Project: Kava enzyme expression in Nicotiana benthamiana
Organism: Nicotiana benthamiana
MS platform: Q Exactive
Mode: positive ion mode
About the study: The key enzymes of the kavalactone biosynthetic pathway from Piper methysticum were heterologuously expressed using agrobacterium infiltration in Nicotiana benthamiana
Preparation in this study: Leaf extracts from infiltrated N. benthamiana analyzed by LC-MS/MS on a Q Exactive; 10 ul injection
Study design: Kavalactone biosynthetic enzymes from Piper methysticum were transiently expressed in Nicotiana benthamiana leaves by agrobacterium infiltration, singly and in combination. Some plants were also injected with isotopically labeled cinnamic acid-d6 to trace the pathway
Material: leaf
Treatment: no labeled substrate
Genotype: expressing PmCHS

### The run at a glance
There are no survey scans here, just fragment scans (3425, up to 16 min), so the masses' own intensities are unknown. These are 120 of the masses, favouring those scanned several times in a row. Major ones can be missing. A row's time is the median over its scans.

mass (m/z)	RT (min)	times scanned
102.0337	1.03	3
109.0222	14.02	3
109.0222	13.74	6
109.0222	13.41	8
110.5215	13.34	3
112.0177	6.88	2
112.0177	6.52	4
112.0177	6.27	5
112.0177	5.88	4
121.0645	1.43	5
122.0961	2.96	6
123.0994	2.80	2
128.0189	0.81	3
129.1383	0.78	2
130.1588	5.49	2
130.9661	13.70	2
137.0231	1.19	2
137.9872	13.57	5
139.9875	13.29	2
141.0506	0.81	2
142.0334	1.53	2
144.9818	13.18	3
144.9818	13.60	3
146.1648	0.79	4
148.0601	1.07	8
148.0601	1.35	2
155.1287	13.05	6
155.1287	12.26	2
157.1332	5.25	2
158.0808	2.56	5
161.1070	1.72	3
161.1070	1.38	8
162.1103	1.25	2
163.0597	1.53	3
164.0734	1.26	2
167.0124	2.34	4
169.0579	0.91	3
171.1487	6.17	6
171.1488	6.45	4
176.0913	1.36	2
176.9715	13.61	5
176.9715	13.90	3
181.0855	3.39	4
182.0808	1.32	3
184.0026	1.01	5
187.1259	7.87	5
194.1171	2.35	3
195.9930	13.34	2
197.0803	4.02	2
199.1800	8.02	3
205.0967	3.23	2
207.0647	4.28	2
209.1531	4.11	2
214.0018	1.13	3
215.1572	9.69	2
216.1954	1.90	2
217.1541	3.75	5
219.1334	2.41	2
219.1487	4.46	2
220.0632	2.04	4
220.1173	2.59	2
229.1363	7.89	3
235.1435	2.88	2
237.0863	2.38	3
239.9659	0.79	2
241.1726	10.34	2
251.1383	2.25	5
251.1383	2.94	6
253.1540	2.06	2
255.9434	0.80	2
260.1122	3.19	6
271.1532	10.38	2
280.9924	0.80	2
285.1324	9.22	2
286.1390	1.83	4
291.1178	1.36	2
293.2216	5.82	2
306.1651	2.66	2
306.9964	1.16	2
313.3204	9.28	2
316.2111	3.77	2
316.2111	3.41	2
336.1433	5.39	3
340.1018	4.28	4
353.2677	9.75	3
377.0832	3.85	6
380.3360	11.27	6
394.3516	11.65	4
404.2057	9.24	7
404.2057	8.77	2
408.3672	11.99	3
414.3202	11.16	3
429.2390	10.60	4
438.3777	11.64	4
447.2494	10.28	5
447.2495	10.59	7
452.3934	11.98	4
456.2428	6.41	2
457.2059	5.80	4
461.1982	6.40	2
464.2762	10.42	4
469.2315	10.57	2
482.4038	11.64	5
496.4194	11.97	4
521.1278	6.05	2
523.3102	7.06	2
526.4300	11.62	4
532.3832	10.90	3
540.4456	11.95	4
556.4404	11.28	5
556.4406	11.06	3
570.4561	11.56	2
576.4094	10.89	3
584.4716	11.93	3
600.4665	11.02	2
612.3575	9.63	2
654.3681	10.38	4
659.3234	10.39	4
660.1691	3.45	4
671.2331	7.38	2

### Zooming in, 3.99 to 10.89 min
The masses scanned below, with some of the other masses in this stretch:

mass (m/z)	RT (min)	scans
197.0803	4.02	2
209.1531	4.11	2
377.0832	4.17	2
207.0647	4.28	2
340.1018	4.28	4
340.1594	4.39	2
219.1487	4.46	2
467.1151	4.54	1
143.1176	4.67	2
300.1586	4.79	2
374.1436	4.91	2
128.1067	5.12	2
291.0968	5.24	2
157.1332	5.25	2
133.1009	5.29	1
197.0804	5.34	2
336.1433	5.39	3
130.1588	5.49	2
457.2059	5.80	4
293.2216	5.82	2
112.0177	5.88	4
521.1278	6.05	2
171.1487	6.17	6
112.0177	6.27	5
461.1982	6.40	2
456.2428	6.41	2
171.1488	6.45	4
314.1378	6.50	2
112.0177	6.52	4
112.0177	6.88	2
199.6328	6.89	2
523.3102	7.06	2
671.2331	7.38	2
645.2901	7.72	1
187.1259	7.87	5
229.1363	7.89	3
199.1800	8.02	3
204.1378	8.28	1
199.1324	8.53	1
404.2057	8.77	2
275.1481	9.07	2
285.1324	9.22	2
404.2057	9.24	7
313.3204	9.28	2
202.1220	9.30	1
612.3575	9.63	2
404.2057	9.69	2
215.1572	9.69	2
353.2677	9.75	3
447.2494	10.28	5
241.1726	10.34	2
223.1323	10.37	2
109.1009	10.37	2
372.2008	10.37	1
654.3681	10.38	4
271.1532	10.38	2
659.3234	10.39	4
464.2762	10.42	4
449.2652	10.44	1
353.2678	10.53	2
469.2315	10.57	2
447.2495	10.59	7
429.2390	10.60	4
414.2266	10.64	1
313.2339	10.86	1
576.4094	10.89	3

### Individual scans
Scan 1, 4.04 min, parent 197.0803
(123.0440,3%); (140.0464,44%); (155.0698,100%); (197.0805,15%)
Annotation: The ion is C10H13O4+. Class: Organooxygen compounds.
Peak assignments: 140.0464 = C7H8O3+•; 155.0698 = C8H11O3+; 197.0805 = C10H13O4+ (precursor)

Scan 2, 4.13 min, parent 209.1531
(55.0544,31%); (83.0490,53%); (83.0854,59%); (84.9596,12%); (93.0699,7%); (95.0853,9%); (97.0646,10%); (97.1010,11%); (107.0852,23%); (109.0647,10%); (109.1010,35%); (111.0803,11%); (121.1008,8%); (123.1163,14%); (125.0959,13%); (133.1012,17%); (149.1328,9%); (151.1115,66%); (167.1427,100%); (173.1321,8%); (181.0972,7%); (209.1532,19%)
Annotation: The ion is C13H21O2+.
Peak assignments: 55.0544 = C4H7+; 83.0490 = C5H7O+; 83.0854 = C6H11+; 93.0699 = C7H9+; 95.0853 = C7H11+; 97.0646 = C6H9O+; 97.1010 = C7H13+; 107.0852 = C8H11+; 109.0647 = C7H9O+; 109.1010 = C8H13+; 111.0803 = C7H11O+; 121.1008 = C9H13+; 123.1163 = C9H15+; 125.0959 = C8H13O+; 133.1012 = C10H13+; 149.1328 = C11H17+; 151.1115 = C10H15O+; 167.1427 = C11H19O+; 173.1321 = C13H17+; 209.1532 = C13H21O2+ (precursor)

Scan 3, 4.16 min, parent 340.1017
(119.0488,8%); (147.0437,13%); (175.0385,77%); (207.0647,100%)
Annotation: The ion is C15H18NO8+.
Peak assignments: 119.0488 = C8H7O+; 147.0437 = C9H7O2+; 175.0385 = C10H7O3+; 207.0647 = C11H11O4+

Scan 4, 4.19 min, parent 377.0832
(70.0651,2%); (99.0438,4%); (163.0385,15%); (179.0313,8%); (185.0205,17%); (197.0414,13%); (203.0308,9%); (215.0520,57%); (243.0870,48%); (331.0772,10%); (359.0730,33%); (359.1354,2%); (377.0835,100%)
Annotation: Chlorogenic Acid, O=C(C=Cc1ccc(O)c(O)c1)OC1CC(O)(C(=O)O)CC(O)C1O or a close isomer (C16H18O9, [M+Na]+). Class: Organooxygen compounds.
Peak assignments: 99.0438 = C5H7O2+; 163.0385 = C9H7O3+; 179.0313 = C7H8NaO4+; 185.0205 = C9H6NaO3+; 197.0414 = C7H10NaO5+; 203.0308 = C9H8NaO4+; 215.0520 = C7H12NaO6+; 331.0772 = C15H16NaO7+; 359.0730 = C16H16NaO8+; 377.0835 = C16H18NaO9+ (precursor)
Candidates for C16H18O9 [M+Na]+, with the chance of each: 0.41 Chlorogenic Acid, O=C(C=Cc1ccc(O)c(O)c1)OC1CC(O)(C(=O)O)CC(O)C1O; 0.23 Cryptochlorogenic acid, O=C(C=Cc1ccc(O)c(O)c1)OC1C(O)CC(O)(C(=O)O)CC1O; 0.06 1-Caffeoylquinic acid, O=C(C=Cc1ccc(O)c(O)c1)OC1(C(=O)O)CC(O)C(O)C(O)C1; 0.05 O=C(C=Cc1ccc(O)c(O)c1)OC1CC(O)CC(O)(C(=O)O)C1O; 0.04 O=C(C=Cc1cccc(O)c1O)OC1C(O)CC(O)(C(=O)O)CC1O; 0.21 not listed

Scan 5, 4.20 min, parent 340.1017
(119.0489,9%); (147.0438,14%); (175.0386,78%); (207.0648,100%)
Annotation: The ion is C15H18NO8+.
Peak assignments: 119.0489 = C8H7O+; 147.0438 = C9H7O2+; 175.0386 = C10H7O3+; 207.0648 = C11H11O4+

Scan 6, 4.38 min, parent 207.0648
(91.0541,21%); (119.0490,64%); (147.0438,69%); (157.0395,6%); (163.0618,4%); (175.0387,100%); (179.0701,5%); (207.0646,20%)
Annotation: The ion is C11H11O4+. Class: Cinnamic acids and derivatives.
Peak assignments: 91.0541 = C7H7+; 119.0490 = C8H7O+; 147.0438 = C9H7O2+; 175.0387 = C10H7O3+; 179.0701 = C10H11O3+; 207.0646 = C11H11O4+ (precursor)

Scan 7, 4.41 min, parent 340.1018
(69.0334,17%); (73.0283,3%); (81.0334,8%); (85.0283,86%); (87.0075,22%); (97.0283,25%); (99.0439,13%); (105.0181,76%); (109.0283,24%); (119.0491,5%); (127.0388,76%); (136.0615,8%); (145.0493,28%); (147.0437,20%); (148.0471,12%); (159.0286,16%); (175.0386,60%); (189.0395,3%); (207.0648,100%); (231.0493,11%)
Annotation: Best ion formula, uncertain: C15H18NO8+.
Peak assignments: 69.0334 = C4H5O+; 81.0334 = C5H5O+; 85.0283 = C4H5O2+; 87.0075 = C3H3O3+; 97.0283 = C5H5O2+; 99.0439 = C5H7O2+; 105.0181 = C3H5O4+; 109.0283 = C6H5O2+; 119.0491 = C8H7O+; 127.0388 = C6H7O3+; 145.0493 = C6H9O4+; 147.0437 = C9H7O2+; 159.0286 = C6H7O5+; 175.0386 = C10H7O3+; 207.0648 = C11H11O4+; 231.0493 = C9H11O7+

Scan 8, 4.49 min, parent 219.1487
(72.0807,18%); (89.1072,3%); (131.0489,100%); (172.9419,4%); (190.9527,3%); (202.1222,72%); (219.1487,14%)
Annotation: The ion is C13H19N2O+. Class: Cinnamic acids and derivatives. May be an in-source fragment.
Peak assignments: 72.0807 = C4H10N+; 131.0489 = C9H7O+; 202.1222 = C13H16NO+; 219.1487 = C13H19N2O+ (precursor)

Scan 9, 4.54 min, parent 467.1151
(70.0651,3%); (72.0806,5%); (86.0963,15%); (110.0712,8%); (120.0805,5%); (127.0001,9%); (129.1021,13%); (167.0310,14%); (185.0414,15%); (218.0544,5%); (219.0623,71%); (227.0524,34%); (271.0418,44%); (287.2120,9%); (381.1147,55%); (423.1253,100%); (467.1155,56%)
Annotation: Mass differences fit CO2 to 423.1253, C3H2O3 to 381.1147. Low-mass fragments fit 129.1021 C6H13N2O+, 120.0805 C8H10N+, 110.0712 C5H8N3+, 86.0963 C5H12N+, 72.0806 C4H10N+. No formula scored well. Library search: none.

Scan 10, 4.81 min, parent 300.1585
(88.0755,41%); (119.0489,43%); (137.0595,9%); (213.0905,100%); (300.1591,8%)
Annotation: Ion C18H22NO3+, likely [M+H]+ of C18H21NO3; structure open.
Peak assignments: 88.0755 = C4H10NO+; 119.0489 = C8H7O+; 137.0595 = C8H9O2+; 213.0905 = C14H13O2+; 300.1591 = C18H22NO3+ (precursor)

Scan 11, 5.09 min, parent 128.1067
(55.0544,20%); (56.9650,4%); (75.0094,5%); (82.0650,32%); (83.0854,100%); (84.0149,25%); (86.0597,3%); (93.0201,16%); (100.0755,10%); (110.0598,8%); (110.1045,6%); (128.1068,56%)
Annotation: The ion is C7H14NO+.
Peak assignments: 55.0544 = C4H7+; 82.0650 = C5H8N+; 83.0854 = C6H11+; 100.0755 = C5H10NO+; 128.1068 = C7H14NO+ (precursor)
Candidates for C7H13NO [M+H]+, with the chance of each: 0.38 N-Cyclohexylformamide, O=CNC1CCCCC1; 0.06 Cyclohexanecarboxamide, NC(=O)C1CCCCC1; 0.56 not listed

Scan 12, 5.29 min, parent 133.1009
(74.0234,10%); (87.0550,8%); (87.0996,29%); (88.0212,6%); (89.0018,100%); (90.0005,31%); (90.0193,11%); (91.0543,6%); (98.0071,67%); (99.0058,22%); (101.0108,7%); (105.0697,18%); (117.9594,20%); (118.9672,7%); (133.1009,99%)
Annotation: The ion is C10H13+. May be an in-source fragment. Some main peaks are unassigned, so the spectrum may be mixed.

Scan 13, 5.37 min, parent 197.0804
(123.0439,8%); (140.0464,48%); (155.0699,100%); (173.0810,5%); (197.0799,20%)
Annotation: The ion is C10H13O4+. Class: Organooxygen compounds.
Peak assignments: 123.0439 = C7H7O2+; 140.0464 = C7H8O3+•; 155.0699 = C8H11O3+; 197.0799 = C10H13O4+ (precursor)

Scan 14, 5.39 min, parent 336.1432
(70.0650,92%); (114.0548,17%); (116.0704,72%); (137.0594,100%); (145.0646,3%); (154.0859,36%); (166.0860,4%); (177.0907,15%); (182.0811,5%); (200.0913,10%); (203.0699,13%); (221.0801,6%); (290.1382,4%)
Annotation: Ion C17H22NO6+, likely [M+H]+ of C17H21NO6; structure open.
Peak assignments: 70.0650 = C4H8N+; 114.0548 = C5H8NO2+; 116.0704 = C5H10NO2+; 137.0594 = C8H9O2+; 154.0859 = C8H12NO2+; 177.0907 = C11H13O2+; 182.0811 = C9H12NO3+; 200.0913 = C9H14NO4+; 203.0699 = C12H11O3+; 221.0801 = C12H13O4+; 290.1382 = C16H20NO4+
Candidates for C17H21NO6 [M+H]+, with the chance of each: 0.19 COc1cc(CCC(=O)CC(=O)N2CCCC2C(=O)O)ccc1O (in silico); 0.81 not listed

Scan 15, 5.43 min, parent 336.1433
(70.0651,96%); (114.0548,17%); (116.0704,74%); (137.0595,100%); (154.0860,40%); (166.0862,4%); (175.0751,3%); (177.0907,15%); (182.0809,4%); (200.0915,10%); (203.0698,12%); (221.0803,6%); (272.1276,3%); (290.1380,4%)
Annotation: Ion C17H22NO6+, likely [M+H]+ of C17H21NO6; structure open.
Peak assignments: 70.0651 = C4H8N+; 114.0548 = C5H8NO2+; 116.0704 = C5H10NO2+; 137.0595 = C8H9O2+; 154.0860 = C8H12NO2+; 177.0907 = C11H13O2+; 182.0809 = C9H12NO3+; 200.0915 = C9H14NO4+; 203.0698 = C12H11O3+; 221.0803 = C12H13O4+; 290.1380 = C16H20NO4+
Candidates for C17H21NO6 [M+H]+, with the chance of each: 0.19 COc1cc(CCC(=O)CC(=O)N2CCCC2C(=O)O)ccc1O (in silico); 0.81 not listed

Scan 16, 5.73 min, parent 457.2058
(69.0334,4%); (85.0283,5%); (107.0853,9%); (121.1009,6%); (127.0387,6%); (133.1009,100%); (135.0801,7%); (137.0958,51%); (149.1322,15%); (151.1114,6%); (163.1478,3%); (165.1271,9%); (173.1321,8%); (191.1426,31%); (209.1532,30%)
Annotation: The ion is C22H33O10+. Class: Fatty Acyls.
Peak assignments: 69.0334 = C4H5O+; 85.0283 = C4H5O2+; 107.0853 = C8H11+; 121.1009 = C9H13+; 127.0387 = C6H7O3+; 133.1009 = C10H13+; 135.0801 = C9H11O+; 137.0958 = C9H13O+; 149.1322 = C11H17+; 151.1114 = C10H15O+; 165.1271 = C11H17O+; 173.1321 = C13H17+; 191.1426 = C13H19O+; 209.1532 = C13H21O2+

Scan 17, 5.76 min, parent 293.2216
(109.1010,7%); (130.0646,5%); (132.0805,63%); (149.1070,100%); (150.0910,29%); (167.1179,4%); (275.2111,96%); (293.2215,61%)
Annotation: Ion C17H29N2O2+, likely [M+H]+ of C17H28N2O2; structure open. Class: Pyridines and derivatives.
Peak assignments: 109.1010 = C8H13+; 130.0646 = C9H8N+; 132.0805 = C9H10N+; 149.1070 = C9H13N2+; 150.0910 = C9H12NO+; 275.2111 = C17H27N2O+; 293.2215 = C17H29N2O2+ (precursor)
Candidates for C17H28N2O2 [M+H]+, with the chance of each: 0.20 CCCCCCCC(=O)NCCCC(O)c1cccnc1 (in silico); 0.80 not listed

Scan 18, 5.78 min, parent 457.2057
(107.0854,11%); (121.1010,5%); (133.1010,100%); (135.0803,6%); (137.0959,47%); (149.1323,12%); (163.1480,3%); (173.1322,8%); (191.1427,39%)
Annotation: The ion is C22H33O10+. Class: Fatty Acyls.
Peak assignments: 107.0854 = C8H11+; 121.1010 = C9H13+; 133.1010 = C10H13+; 135.0803 = C9H11O+; 137.0959 = C9H13O+; 149.1323 = C11H17+; 173.1322 = C13H17+; 191.1427 = C13H19O+

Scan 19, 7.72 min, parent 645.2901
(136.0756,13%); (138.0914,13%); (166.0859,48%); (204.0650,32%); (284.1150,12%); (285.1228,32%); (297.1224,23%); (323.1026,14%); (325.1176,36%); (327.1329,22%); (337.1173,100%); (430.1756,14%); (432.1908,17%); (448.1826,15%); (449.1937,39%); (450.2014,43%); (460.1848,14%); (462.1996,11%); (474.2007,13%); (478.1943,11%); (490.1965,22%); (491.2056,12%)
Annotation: Ion C35H41N4O8+, likely [M+H]+ of C35H40N4O8; structure open. Class: Tetrapyrroles and derivatives.
Peak assignments: 136.0756 = C8H10NO+; 138.0914 = C8H12NO+; 166.0859 = C9H12NO2+; 204.0650 = C11H10NO3+; 284.1150 = C16H16N2O3+•; 285.1228 = C16H17N2O3+; 297.1224 = C17H17N2O3+; 323.1026 = C18H15N2O4+; 325.1176 = C18H17N2O4+; 327.1329 = C18H19N2O4+; 337.1173 = C19H17N2O4+; 430.1756 = C25H24N3O4+; 432.1908 = C25H26N3O4+; 450.2014 = C25H28N3O5+; 460.1848 = C26H26N3O5+; 462.1996 = C23H30N2O8+•; 474.2007 = C27H28N3O5+; 490.1965 = C27H28N3O6+; 491.2056 = C29H31O7+
Candidates for C35H40N4O8 [M+H]+, with the chance of each: 0.48 C=CC1=C(C)C(Cc2[nH]c(C3c4[nH]c(Cc5[nH]c(C=O)c(C)c5CCO)c(C)c4C(=O)C3C(=O)OC)c(CCC(=O)O)c2C)NC1=O; 0.52 not listed

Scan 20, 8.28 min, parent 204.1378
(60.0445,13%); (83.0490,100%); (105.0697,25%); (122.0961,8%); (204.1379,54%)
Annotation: Ion C13H18NO+, likely [M+H]+ of C13H17NO; structure open.
Peak assignments: 60.0445 = C2H6NO+; 83.0490 = C5H7O+; 105.0697 = C8H9+; 122.0961 = C8H12N+; 204.1379 = C13H18NO+ (precursor)
Candidates for C13H17NO [M+H]+, with the chance of each: 0.48 3-methyl-N-(2-phenylethyl)-2-butenamide, CC(C)=CC(=O)NCCc1ccccc1; 0.05 2-methyl-N-(2-phenylethyl)but-2-enamide, CC=C(C)C(=O)NCCc1ccccc1; 0.47 not listed

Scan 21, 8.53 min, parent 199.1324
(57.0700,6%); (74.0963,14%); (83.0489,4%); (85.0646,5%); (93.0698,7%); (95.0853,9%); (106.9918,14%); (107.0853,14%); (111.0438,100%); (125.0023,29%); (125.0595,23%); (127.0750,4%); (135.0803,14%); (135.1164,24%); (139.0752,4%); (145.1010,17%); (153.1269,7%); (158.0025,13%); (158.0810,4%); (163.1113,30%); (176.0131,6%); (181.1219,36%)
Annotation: The ion is C11H19O3+.
Peak assignments: 57.0700 = C4H9+; 83.0489 = C5H7O+; 85.0646 = C5H9O+; 93.0698 = C7H9+; 95.0853 = C7H11+; 107.0853 = C8H11+; 111.0438 = C6H7O2+; 125.0595 = C7H9O2+; 135.0803 = C9H11O+; 135.1164 = C10H15+; 139.0752 = C8H11O2+; 145.1010 = C11H13+; 153.1269 = C10H17O+; 163.1113 = C11H15O+; 181.1219 = C11H17O2+

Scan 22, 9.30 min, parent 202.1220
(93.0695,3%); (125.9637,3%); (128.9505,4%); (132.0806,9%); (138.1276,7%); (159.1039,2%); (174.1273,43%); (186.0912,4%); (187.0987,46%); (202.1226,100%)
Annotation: The ion is C13H16NO+.
Peak assignments: 93.0695 = C7H9+; 132.0806 = C9H10N+; 174.1273 = C12H16N+; 186.0912 = C12H12NO+; 187.0987 = C12H13NO+•; 202.1226 = C13H16NO+ (precursor)

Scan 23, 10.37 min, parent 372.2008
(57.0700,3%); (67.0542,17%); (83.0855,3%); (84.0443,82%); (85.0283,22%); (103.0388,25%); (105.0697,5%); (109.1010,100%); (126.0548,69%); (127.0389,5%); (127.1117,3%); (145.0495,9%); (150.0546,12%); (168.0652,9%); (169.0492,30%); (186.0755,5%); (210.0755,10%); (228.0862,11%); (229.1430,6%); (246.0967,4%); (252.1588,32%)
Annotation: Best ion formula, uncertain: C18H30NO7+.
Peak assignments: 67.0542 = C5H7+; 84.0443 = C4H6NO+; 85.0283 = C4H5O2+; 103.0388 = C4H7O3+; 105.0697 = C8H9+; 109.1010 = C8H13+; 126.0548 = C6H8NO2+; 127.0389 = C6H7O3+; 145.0495 = C6H9O4+; 150.0546 = C8H8NO2+; 168.0652 = C8H10NO3+; 169.0492 = C8H9O4+; 186.0755 = C8H12NO4+; 210.0755 = C10H12NO4+; 228.0862 = C10H14NO5+; 229.1430 = C12H21O4+; 246.0967 = C10H16NO6+; 252.1588 = C14H22NO3+

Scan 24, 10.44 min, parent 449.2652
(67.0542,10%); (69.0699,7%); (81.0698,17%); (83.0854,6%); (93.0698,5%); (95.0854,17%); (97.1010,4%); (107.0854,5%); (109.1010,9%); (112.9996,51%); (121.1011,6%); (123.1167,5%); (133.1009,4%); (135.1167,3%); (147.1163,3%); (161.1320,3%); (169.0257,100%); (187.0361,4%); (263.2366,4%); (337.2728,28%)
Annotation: Ion C22H42O7P+, likely [M+H]+ of C22H41O7P; structure open. Class: Glycerophospholipids.
Peak assignments: 67.0542 = C5H7+; 69.0699 = C5H9+; 81.0698 = C6H9+; 83.0854 = C6H11+; 93.0698 = C7H9+; 95.0854 = C7H11+; 97.1010 = C7H13+; 107.0854 = C8H11+; 109.1010 = C8H13+; 112.9996 = CH6O4P+; 121.1011 = C9H13+; 123.1167 = C9H15+; 169.0257 = C4H10O5P+; 187.0361 = C4H12O6P+; 337.2728 = C21H37O3+
Candidates for C22H41O7P [M+H]+, with the chance of each: 0.44 CCCCCC=CCC=CCCCCCCCC(=O)OCC(O)COP(=O)(O)OC; 0.05 CCCCCC=CCC=CCCCCCCCC(=O)OC(CO)COP(=O)(O)OC (in silico); 0.51 not listed

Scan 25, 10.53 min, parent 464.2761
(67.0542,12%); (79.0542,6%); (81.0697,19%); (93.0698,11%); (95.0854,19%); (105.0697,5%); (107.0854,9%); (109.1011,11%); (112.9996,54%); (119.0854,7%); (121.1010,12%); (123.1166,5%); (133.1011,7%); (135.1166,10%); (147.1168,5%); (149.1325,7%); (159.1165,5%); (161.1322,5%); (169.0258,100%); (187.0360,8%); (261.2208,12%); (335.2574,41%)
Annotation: Ion C22H43NO7P+, likely [M+NH4]+ of C22H39O7P; structure open. Class: Glycerophospholipids.
Peak assignments: 67.0542 = C5H7+; 79.0542 = C6H7+; 81.0697 = C6H9+; 93.0698 = C7H9+; 95.0854 = C7H11+; 105.0697 = C8H9+; 107.0854 = C8H11+; 109.1011 = C8H13+; 112.9996 = CH6O4P+; 119.0854 = C9H11+; 121.1010 = C9H13+; 123.1166 = C9H15+; 133.1011 = C10H13+; 135.1166 = C10H15+; 147.1168 = C11H15+; 149.1325 = C11H17+; 159.1165 = C12H15+; 161.1322 = C12H17+; 169.0258 = C4H10O5P+; 187.0360 = C4H12O6P+; 261.2208 = C18H29O+; 335.2574 = C21H35O3+
Candidates for C22H39O7P [M+NH4]+, with the chance of each: 0.16 CCC=CCC=CCC=CCCCCCCCC(=O)OCC(O)COP(=O)(O)OC (in silico); 0.03 CCC=CCC=CCC=CCCCCCCCC(=O)OC(CO)COP(=O)(O)OC (in silico); 0.81 not listed

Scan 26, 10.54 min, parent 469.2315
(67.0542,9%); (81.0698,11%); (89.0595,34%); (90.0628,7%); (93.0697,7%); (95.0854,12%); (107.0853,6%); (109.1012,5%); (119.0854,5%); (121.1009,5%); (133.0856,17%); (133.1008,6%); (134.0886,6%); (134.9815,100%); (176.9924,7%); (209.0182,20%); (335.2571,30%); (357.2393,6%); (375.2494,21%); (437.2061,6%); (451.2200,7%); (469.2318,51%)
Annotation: Ion C22H39NaO7P+, likely [M+Na]+ of C22H39O7P; structure open. Class: Glycerophospholipids.
Peak assignments: 67.0542 = C5H7+; 81.0698 = C6H9+; 89.0595 = C4H9O2+; 93.0697 = C7H9+; 95.0854 = C7H11+; 107.0853 = C8H11+; 109.1012 = C8H13+; 119.0854 = C9H11+; 121.1009 = C9H13+; 133.0856 = C6H13O3+; 133.1008 = C10H13+; 134.9815 = CH5NaO4P+; 176.9924 = C3H7NaO5P+; 209.0182 = C4H11NaO6P+; 335.2571 = C21H35O3+; 375.2494 = C21H36NaO4+; 437.2061 = C21H35NaO6P+; 451.2200 = C22H37NaO6P+; 469.2318 = C22H39NaO7P+ (precursor)
Candidates for C22H39O7P [M+Na]+, with the chance of each: 0.14 CCC=CCC=CCC=CCCCCCCCC(=O)OCC(O)COP(=O)(O)OC (in silico); 0.03 CCC=CCC=CCC=CCCCCCCCC(=O)OC(CO)COP(=O)(O)OC (in silico); 0.83 not listed

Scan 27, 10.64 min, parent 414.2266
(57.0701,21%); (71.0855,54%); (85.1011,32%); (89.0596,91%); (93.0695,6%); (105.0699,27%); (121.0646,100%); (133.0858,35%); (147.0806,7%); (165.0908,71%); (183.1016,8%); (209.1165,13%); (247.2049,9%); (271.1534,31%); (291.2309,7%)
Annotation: Best ion formula, uncertain: C24H32NO5+.
Peak assignments: 57.0701 = C4H9+; 71.0855 = C5H11+; 85.1011 = C6H13+; 93.0695 = C7H9+; 105.0699 = C8H9+; 121.0646 = C8H9O+; 147.0806 = C10H11O+; 165.0908 = C10H13O2+; 183.1016 = C10H15O3+; 209.1165 = C12H17O3+; 247.2049 = C17H27O+; 271.1534 = C14H23O5+

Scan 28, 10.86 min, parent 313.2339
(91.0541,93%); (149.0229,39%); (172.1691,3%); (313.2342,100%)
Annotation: Ion C16H34NaO4+, likely [M+Na]+ of C16H34O4; structure open. Class: Organooxygen compounds. Another ion of the same compound would help confirm this.
Peak assignments: 91.0541 = C7H7+; 313.2342 = C16H34NaO4+ (precursor)

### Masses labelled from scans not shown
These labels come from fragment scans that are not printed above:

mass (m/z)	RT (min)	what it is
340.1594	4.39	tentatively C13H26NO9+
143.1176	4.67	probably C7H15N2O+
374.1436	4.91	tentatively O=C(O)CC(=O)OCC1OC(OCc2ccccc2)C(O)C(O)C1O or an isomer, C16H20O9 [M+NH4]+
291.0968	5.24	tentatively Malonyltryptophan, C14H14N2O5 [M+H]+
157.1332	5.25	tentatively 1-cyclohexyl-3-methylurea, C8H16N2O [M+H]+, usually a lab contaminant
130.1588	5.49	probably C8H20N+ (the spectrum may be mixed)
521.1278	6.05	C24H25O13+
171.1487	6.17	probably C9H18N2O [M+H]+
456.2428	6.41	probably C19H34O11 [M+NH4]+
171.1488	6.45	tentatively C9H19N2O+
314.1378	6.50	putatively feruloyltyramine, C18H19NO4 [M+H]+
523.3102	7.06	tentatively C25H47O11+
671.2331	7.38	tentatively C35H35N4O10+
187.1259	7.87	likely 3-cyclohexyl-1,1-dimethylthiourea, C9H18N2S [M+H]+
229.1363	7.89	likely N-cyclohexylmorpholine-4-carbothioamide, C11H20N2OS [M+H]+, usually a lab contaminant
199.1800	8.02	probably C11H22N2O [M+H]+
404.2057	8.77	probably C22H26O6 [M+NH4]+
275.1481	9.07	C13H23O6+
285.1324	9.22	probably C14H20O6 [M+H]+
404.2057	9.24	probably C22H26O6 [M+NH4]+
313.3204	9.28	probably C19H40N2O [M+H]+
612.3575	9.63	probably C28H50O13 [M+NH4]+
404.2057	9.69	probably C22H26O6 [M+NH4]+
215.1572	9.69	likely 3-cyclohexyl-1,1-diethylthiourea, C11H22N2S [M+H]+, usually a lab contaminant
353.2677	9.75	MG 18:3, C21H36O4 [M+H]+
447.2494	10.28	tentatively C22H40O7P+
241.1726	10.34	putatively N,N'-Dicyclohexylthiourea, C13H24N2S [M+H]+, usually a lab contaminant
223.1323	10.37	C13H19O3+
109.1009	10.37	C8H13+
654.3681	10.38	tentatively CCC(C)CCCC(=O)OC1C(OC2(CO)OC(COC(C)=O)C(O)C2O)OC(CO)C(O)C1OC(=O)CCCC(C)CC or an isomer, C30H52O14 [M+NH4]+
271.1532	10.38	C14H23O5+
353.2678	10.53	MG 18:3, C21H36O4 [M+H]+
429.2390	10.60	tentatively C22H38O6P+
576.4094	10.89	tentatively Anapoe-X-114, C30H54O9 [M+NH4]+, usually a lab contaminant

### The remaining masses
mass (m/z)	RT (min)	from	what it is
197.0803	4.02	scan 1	C10H13O4+
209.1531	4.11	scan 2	C13H21O2+
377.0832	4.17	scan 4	Chlorogenic Acid or an isomer, C16H18O9 [M+Na]+
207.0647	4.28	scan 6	C11H11O4+
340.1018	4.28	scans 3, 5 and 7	C15H18NO8+
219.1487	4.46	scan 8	C13H19N2O+
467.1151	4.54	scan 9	unassigned
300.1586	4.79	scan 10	probably C18H21NO3 [M+H]+
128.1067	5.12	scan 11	C7H14NO+
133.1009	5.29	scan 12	probably C10H13+ (the spectrum may be mixed)
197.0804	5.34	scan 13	C10H13O4+
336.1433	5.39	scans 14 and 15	probably C17H21NO6 [M+H]+
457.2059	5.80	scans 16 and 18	C22H33O10+
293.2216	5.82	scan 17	probably C17H28N2O2 [M+H]+
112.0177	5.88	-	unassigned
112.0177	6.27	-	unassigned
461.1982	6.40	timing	probably [M+Na]+ of the molecule that gives 456.2428 (C19H34O11)
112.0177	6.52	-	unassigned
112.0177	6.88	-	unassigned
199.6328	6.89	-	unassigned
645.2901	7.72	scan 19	probably C35H40N4O8 [M+H]+
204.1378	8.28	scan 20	probably C13H17NO [M+H]+
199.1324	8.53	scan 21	C11H19O3+
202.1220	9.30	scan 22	C13H16NO+
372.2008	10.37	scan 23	tentatively C18H30NO7+
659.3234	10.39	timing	probably [M+Na]+ of the molecule that gives 654.3681 (C30H52O14)
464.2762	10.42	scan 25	probably C22H39O7P [M+NH4]+
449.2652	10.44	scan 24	probably C22H41O7P [M+H]+
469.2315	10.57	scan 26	probably C22H39O7P [M+Na]+
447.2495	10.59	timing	probably [M+H]+ of the molecule that gives 469.2315 (C22H39O7P)
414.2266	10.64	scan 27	tentatively C24H32NO5+
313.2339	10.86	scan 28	probably C16H34O4 [M+Na]+

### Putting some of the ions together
- At 6.41 min, 2 masses probably come from one molecule, C19H34O11: 456.2428 [M+NH4]+ and 461.1982 [M+Na]+.
- At 10.38 min, 2 masses probably come from one molecule, tentatively CCC(C)CCCC(=O)OC1C(OC2(CO)OC(COC(C)=O)C(O)C2O)OC(CO)C(O)C1OC(=O)CCCC(C)CC or an isomer (C30H52O14): 654.3681 [M+NH4]+ and 659.3234 [M+Na]+.
- At 10.57 min, 2 masses probably come from one molecule, C22H39O7P: 469.2315 [M+Na]+ and 447.2495 [M+H]+.